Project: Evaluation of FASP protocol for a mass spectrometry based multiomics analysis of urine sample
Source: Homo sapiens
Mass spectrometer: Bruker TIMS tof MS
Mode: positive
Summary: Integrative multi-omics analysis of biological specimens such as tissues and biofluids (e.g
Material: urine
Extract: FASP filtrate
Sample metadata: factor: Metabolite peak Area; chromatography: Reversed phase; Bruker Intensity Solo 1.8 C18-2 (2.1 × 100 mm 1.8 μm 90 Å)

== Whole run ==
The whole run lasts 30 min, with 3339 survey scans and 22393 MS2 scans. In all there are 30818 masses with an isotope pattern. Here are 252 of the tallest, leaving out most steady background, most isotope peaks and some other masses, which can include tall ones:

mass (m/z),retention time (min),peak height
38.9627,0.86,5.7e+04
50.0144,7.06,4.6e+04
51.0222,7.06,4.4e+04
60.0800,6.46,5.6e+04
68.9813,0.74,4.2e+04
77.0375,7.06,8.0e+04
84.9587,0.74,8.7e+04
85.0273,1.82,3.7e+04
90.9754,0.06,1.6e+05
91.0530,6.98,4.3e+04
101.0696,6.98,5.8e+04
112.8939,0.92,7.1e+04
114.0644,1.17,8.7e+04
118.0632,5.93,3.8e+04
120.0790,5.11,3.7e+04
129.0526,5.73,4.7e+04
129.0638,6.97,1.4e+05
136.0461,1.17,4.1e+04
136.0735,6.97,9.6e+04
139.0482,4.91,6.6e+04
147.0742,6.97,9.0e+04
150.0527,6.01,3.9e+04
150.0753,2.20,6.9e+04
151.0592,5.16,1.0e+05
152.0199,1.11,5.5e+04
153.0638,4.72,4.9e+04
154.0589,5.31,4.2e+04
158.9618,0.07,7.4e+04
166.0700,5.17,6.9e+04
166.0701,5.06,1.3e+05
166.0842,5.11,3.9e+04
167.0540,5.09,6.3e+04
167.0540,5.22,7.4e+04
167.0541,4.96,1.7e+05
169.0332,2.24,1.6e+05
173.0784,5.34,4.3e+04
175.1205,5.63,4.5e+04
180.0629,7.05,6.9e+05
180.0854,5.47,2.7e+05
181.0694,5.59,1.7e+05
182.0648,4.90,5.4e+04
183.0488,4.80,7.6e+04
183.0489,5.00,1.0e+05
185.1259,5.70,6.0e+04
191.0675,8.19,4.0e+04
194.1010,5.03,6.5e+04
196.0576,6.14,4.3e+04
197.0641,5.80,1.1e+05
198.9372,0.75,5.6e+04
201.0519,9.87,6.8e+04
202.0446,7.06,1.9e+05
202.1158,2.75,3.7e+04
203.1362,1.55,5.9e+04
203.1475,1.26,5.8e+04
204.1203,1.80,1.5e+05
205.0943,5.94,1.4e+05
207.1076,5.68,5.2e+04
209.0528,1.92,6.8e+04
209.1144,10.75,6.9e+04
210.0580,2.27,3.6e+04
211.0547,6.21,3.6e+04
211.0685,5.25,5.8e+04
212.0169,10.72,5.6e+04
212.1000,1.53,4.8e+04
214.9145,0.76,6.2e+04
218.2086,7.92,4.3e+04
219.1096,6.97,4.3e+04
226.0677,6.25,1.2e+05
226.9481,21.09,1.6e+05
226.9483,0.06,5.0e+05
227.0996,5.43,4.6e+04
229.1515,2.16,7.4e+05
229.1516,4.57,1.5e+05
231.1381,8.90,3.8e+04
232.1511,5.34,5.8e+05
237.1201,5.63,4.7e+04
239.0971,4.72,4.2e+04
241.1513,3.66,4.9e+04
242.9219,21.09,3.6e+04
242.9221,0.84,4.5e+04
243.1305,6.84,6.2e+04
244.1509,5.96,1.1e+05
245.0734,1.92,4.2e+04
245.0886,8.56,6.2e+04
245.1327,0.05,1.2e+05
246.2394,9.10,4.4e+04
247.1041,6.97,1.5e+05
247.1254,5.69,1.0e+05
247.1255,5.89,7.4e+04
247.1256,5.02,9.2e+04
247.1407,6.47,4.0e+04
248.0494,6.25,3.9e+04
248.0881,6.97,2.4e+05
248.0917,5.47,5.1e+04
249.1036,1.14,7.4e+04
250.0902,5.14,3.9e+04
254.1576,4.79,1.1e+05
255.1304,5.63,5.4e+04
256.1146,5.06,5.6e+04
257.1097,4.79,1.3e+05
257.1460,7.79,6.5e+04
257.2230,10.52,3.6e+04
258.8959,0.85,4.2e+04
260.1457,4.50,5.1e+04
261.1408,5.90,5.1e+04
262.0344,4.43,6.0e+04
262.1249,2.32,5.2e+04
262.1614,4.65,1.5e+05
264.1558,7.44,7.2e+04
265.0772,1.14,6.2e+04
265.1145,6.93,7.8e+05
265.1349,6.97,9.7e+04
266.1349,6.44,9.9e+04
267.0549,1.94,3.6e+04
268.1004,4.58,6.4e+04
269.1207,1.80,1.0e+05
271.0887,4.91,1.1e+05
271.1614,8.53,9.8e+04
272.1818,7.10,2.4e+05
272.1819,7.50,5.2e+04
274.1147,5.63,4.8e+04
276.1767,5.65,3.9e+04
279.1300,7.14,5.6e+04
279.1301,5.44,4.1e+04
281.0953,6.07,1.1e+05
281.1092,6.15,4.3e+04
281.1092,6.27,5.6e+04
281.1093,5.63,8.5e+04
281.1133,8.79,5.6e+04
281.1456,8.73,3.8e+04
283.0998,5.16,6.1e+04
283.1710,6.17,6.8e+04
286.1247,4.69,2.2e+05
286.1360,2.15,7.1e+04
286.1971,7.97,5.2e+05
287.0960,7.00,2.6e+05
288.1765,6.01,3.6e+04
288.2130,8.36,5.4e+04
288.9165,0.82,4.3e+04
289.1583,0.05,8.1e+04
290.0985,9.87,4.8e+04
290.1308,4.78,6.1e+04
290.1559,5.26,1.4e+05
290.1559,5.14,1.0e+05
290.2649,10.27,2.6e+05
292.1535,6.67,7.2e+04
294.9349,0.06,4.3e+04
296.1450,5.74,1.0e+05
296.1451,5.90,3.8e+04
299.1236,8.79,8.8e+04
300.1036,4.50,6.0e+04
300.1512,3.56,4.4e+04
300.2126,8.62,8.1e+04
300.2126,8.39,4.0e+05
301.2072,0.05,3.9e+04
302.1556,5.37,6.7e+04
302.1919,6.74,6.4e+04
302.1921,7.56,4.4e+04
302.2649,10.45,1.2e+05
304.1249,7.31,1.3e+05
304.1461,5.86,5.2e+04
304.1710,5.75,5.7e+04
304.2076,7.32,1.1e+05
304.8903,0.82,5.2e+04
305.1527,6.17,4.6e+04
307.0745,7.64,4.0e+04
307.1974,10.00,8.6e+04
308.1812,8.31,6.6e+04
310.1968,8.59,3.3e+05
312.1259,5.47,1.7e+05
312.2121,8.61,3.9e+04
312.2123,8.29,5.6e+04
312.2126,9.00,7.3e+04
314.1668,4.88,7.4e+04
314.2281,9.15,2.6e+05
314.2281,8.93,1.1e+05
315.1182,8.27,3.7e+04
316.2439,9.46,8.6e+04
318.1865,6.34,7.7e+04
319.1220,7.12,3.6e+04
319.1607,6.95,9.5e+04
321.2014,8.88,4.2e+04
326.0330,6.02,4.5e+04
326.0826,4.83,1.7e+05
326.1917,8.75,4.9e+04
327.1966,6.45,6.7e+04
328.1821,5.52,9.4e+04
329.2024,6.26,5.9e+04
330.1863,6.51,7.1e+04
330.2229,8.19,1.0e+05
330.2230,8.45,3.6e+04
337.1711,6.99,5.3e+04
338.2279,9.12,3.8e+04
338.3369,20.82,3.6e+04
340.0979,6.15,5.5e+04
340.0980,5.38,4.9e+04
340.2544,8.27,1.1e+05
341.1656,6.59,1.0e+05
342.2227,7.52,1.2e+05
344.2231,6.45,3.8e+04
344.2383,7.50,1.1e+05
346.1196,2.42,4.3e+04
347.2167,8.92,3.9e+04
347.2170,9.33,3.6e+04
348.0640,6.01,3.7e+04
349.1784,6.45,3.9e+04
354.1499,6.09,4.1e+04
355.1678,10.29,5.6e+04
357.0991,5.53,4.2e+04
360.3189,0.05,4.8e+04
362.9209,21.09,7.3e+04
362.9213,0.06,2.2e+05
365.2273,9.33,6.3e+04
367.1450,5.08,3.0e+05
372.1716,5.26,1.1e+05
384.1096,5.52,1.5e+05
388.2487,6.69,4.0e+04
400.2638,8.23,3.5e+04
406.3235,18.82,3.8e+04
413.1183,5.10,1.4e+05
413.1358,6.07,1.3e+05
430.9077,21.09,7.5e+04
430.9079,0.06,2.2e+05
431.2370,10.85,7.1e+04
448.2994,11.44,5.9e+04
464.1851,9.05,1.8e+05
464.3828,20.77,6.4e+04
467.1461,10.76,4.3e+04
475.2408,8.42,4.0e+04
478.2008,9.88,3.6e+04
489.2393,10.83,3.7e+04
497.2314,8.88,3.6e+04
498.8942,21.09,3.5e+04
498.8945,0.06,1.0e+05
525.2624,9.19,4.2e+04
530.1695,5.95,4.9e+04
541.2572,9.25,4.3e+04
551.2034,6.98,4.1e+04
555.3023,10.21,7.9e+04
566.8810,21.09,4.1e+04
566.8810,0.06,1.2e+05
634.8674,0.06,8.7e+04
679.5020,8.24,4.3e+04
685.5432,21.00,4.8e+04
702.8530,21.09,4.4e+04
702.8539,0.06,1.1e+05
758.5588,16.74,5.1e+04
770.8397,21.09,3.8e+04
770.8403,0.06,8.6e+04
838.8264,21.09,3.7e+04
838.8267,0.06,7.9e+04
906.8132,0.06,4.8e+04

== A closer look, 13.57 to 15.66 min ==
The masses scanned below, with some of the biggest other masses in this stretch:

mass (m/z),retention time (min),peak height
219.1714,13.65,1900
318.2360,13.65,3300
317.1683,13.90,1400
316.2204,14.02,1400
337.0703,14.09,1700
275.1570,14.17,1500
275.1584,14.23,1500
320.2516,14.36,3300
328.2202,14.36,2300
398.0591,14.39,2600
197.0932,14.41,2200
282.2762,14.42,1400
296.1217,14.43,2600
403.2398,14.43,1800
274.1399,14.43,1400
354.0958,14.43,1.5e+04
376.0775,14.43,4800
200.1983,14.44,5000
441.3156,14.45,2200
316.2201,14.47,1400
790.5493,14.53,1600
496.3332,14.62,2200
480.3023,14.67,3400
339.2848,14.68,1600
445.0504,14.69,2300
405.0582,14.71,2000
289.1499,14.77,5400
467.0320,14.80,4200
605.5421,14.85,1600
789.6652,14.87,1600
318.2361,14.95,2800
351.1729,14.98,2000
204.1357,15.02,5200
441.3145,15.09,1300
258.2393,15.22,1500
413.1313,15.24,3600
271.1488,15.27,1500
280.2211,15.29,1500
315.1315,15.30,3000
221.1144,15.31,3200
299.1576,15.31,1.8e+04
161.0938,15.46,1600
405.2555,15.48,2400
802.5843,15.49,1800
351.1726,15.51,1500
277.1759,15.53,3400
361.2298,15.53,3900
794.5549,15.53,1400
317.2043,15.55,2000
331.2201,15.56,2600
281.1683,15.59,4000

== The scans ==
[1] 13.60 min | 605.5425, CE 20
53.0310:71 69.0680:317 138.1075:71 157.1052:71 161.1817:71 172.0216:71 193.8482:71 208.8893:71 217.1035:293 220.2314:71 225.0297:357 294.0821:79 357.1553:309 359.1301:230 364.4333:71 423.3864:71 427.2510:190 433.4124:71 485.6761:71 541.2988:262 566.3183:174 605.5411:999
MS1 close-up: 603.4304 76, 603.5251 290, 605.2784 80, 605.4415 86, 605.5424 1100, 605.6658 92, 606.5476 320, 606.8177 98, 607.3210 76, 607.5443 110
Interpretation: The ion is C39H73O4+. A better scan would help confirm this. Much of the strong signal is not assigned to this ion.

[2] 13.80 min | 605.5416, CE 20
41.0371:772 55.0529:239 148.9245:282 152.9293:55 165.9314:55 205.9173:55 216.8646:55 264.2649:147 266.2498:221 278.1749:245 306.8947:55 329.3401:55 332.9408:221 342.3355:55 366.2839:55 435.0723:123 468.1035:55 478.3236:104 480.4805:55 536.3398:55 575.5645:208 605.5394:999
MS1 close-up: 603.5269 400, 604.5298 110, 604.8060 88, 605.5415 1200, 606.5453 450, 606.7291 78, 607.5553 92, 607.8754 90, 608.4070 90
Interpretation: The ion is C39H73O4+. A better scan would help confirm this.

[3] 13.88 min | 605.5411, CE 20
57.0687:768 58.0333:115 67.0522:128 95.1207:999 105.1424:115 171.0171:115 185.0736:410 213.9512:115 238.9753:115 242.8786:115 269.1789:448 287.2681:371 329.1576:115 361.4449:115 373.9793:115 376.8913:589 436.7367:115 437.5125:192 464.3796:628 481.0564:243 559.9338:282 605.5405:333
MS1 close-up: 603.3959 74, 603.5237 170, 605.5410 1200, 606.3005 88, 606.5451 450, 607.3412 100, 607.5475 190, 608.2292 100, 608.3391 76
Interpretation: The ion is C39H73O4+. A better scan would help confirm this. Much of the strong signal is not assigned to this ion.

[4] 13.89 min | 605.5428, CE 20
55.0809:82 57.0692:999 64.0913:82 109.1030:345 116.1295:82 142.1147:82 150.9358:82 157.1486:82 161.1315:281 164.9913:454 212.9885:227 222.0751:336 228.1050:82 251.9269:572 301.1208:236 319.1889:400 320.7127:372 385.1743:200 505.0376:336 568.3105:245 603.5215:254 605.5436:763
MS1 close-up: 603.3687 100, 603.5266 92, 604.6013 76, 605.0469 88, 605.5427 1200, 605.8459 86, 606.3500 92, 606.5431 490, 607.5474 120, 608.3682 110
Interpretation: The ion is C39H73O4+. A better scan would help confirm this. Much of the strong signal is not assigned to this ion.

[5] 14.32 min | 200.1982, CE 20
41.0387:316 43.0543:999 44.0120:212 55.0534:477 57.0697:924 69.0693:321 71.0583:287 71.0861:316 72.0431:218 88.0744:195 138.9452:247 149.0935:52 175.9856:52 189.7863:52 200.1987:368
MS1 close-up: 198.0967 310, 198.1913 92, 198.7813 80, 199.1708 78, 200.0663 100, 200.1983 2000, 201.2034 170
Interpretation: Ion C12H26NO+, likely [M+H]+ of C12H25NO; structure open. Confidence 0.96.
Possible structures for C12H25NO [M+H]+ (probability): Dodecanamide, CCCCCCCCCCCC(N)=O 0.10; something else 0.90

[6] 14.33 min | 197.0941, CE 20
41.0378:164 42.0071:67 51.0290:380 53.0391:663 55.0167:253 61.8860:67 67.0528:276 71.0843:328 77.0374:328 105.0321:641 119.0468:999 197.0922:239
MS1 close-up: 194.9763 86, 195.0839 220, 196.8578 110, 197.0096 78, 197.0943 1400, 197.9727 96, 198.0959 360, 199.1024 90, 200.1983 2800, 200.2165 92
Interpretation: Best ion formula, uncertain: C14H13O+. Confidence 0.83.

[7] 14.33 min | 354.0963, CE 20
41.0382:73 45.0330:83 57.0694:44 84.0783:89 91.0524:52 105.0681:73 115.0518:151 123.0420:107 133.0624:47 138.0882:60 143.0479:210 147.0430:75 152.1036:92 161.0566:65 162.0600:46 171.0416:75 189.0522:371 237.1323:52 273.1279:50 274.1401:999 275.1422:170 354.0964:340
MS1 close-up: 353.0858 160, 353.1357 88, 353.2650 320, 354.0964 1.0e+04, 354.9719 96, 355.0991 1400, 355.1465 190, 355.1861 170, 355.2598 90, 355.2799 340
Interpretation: Ion C16H20NO6S+, likely [M+H]+ of C16H19NO6S; structure open. Confidence 0.92.
Possible structures for C16H19NO6S [M+H]+ (probability): O=C(C=CC=Cc1ccc(O)c(OS(=O)(=O)O)c1)N1CCCCC1 (in silico) 0.07; O=C(C=CC=Cc1ccc(OS(=O)(=O)O)c(O)c1)N1CCCCC1 (in silico) 0.04; something else 0.89

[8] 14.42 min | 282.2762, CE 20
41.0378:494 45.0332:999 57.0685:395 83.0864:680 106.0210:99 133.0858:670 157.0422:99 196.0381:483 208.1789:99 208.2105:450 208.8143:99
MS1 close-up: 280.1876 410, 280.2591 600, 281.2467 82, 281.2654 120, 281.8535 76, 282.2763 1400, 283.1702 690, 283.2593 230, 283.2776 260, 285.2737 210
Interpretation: Best ion formula, uncertain: C18H36NO+. Possibly formed in the source. Confidence 0.60.

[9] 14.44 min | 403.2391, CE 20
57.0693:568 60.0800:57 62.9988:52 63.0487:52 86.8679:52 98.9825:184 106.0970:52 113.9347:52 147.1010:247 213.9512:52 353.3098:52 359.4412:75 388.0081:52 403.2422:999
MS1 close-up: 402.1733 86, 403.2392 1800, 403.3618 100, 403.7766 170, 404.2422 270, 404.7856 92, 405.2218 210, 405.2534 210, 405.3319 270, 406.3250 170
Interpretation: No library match. No formula scored well. Small ions: 106.0970 C3H12N3O+, 60.0800 C3H10N+, 57.0693 C4H9+.

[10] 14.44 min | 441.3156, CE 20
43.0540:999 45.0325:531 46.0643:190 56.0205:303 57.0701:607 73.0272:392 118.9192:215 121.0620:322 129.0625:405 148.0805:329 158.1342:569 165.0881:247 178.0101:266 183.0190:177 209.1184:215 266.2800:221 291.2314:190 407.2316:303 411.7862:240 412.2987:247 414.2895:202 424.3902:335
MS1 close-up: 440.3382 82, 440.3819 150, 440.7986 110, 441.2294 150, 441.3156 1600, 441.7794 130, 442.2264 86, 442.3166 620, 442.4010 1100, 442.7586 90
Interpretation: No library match. No formula scored well. Small ions: 73.0272 C3H5O2+, 57.0701 C4H9+, 46.0643 C2H8N+, 45.0325 C2H5O+, 43.0540 C3H7+.

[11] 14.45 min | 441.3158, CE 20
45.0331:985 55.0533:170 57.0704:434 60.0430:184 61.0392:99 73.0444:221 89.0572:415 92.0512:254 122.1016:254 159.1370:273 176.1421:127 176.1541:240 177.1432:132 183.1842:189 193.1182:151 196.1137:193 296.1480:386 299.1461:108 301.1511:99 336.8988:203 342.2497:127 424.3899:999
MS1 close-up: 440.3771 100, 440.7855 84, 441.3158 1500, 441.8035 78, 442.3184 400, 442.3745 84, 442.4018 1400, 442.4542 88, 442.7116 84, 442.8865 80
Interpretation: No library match. No formula scored well. Small ions: 60.0430 C2H6NO+, 57.0704 C4H9+, 55.0533 C4H7+, 45.0331 C2H5O+.

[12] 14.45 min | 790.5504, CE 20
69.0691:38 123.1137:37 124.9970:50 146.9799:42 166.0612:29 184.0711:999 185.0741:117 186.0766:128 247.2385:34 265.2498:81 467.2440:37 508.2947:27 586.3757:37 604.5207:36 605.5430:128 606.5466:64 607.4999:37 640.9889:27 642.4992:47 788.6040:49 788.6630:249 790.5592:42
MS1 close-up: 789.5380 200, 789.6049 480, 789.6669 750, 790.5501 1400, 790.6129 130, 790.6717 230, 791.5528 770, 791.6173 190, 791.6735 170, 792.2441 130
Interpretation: Tentatively the lipid PC 34:2;O2 (C42H80NO10P, [M+H]+). Confidence 0.58.

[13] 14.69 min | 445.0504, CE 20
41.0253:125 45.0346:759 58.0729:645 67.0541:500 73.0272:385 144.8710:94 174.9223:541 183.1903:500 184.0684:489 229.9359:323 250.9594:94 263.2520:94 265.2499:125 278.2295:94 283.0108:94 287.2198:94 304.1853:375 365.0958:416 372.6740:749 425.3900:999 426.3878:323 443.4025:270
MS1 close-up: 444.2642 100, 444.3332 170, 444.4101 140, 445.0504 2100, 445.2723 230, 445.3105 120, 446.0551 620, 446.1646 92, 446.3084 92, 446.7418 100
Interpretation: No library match. No formula scored well. Neutral losses: SO3 to 365.0958. Small ions: 73.0272 C3H5O2+, 45.0346 C2H5O+.

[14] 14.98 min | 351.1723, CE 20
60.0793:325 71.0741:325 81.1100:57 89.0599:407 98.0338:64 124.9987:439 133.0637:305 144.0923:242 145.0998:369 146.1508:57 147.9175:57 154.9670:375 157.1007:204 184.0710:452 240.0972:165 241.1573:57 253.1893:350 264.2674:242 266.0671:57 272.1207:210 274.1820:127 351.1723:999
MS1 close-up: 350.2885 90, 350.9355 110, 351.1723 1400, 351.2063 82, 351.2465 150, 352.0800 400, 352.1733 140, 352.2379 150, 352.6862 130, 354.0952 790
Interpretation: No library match. No formula scored well. Small ions: 89.0599 C4H9O2+, 60.0793 C3H10N+.

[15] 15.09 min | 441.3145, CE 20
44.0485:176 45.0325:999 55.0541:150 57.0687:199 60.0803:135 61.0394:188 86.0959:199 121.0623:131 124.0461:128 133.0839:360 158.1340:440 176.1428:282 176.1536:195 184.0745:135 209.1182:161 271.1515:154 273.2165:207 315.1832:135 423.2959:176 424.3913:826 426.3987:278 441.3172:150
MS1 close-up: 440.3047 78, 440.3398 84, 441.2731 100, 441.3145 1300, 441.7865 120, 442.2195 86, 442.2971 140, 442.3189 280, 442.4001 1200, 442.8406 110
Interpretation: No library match. No formula scored well. Small ions: 86.0959 C5H12N+, 57.0687 C4H9+, 55.0541 C4H7+, 45.0325 C2H5O+, 44.0485 C2H6N+.

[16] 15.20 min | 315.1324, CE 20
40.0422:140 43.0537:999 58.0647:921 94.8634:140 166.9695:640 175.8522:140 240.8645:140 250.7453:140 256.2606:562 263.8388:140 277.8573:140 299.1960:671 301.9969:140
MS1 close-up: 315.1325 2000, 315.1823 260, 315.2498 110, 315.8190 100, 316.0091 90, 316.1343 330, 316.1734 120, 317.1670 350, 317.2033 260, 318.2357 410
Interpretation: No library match. No formula scored well. Small ions: 58.0647 C3H8N+, 43.0537 C3H7+.

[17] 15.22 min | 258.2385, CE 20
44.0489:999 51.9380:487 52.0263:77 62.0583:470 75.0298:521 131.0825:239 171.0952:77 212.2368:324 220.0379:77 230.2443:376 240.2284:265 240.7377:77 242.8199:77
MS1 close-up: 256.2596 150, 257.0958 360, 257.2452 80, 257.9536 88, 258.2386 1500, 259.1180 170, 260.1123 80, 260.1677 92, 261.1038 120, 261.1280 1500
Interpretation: Best ion formula, uncertain: C15H32NO2+. A better scan would help confirm this. Confidence 0.71.
Possible structures for C15H31NO2 [M+H]+ (probability): NAE 13:0, CCCCCCCCCCCCC(=O)NCCO 0.29; something else 0.71

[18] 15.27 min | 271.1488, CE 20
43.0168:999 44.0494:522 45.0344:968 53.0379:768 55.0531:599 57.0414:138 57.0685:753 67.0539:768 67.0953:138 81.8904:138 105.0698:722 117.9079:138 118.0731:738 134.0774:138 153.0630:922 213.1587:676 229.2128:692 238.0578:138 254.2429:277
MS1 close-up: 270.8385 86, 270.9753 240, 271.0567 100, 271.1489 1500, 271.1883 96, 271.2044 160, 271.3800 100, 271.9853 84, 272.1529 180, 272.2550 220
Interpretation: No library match. No formula scored well. Small ions: 105.0698 C8H9+, 57.0685 C4H9+, 55.0531 C4H7+, 45.0344 C2H5O+, 43.0168 C2H3O+.

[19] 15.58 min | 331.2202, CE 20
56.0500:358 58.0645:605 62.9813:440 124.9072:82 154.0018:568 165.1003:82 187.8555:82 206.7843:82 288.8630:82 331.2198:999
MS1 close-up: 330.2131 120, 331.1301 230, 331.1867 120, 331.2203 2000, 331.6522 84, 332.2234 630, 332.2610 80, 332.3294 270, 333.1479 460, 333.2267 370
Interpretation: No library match. No formula scored well. Small ions: 58.0645 C3H8N+, 56.0500 C3H6N+.

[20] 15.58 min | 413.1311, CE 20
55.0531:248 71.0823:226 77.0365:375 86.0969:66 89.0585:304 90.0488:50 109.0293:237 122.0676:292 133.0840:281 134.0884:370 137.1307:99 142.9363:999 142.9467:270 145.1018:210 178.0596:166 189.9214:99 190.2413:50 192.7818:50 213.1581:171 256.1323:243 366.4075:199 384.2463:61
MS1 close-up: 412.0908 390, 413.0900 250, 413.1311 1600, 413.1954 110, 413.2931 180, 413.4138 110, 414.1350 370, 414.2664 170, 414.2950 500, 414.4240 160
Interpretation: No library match. No formula scored well. Small ions: 89.0585 C4H9O2+, 86.0969 C5H12N+, 55.0531 C4H7+.

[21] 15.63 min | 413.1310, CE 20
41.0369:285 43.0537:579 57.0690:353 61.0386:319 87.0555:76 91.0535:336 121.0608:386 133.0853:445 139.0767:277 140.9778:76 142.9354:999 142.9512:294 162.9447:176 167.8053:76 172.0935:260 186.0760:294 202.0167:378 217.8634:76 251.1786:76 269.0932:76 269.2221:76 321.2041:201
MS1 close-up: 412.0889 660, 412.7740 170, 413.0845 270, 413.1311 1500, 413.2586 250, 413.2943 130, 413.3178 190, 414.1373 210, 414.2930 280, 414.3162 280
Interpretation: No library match. No formula scored well. Small ions: 87.0555 C3H7N2O+, 57.0690 C4H9+, 43.0537 C3H7+, 41.0369 C3H5+.

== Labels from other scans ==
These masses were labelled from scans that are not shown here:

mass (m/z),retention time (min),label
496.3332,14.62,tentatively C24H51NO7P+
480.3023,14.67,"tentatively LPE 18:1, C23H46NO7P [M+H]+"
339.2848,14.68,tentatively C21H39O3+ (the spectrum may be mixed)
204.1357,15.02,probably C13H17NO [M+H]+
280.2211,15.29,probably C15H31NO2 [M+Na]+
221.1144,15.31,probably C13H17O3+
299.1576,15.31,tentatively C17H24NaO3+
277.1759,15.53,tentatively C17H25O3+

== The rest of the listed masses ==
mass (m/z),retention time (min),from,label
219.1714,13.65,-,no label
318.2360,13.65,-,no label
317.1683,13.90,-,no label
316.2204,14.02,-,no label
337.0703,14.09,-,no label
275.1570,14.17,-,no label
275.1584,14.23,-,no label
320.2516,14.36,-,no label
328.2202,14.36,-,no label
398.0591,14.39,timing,probably [M+2Na-H]+ of the molecule that gives 354.0958 (C16H19NO6S)
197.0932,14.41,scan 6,tentatively C14H13O+
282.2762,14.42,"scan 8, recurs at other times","tentatively C18H36NO+ (perhaps background, or a peak's tail)"
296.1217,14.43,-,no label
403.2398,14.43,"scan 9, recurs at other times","no label (perhaps background, or a peak's tail)"
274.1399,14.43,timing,probably an in-source fragment of the molecule that gives 354.0958 (C16H19NO6S)
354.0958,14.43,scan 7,probably C16H19NO6S [M+H]+
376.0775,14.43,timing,probably [M+Na]+ of the molecule that gives 354.0958 (C16H19NO6S)
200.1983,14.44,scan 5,probably C12H25NO [M+H]+
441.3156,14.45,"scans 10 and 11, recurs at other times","no label (perhaps background, or a peak's tail)"
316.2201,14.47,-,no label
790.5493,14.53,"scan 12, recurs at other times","tentatively PC 34:2;O2, C42H80NO10P [M+H]+ (perhaps background, or a peak's tail)"
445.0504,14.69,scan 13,no label
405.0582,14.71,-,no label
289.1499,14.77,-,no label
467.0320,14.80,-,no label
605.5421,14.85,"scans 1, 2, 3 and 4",probably C39H73O4+ (the spectrum may be mixed)
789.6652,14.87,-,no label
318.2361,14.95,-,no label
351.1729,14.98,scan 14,no label
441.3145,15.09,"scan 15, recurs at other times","no label (perhaps background, or a peak's tail)"
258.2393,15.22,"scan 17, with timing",probably [M+H]+ of the molecule that gives 280.2211 (C15H31NO2)
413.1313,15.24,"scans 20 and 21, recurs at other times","no label (perhaps background, or a peak's tail)"
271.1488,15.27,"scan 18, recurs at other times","no label (perhaps background, or a peak's tail)"
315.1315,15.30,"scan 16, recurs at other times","no label (perhaps background, or a peak's tail)"
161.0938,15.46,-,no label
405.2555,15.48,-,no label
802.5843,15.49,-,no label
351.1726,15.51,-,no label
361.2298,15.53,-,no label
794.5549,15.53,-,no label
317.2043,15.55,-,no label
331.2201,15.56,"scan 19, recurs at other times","no label (perhaps background, or a peak's tail)"
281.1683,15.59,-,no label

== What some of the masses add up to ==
- At 14.43 min, 4 masses probably come from one molecule, C16H19NO6S: 354.0958 [M+H]+, 376.0775 [M+Na]+, 398.0591 [M+2Na-H]+ and 274.1399 fragment.
- At 15.29 min, 2 masses probably come from one molecule, C15H31NO2: 280.2211 [M+Na]+ and 258.2393 [M+H]+.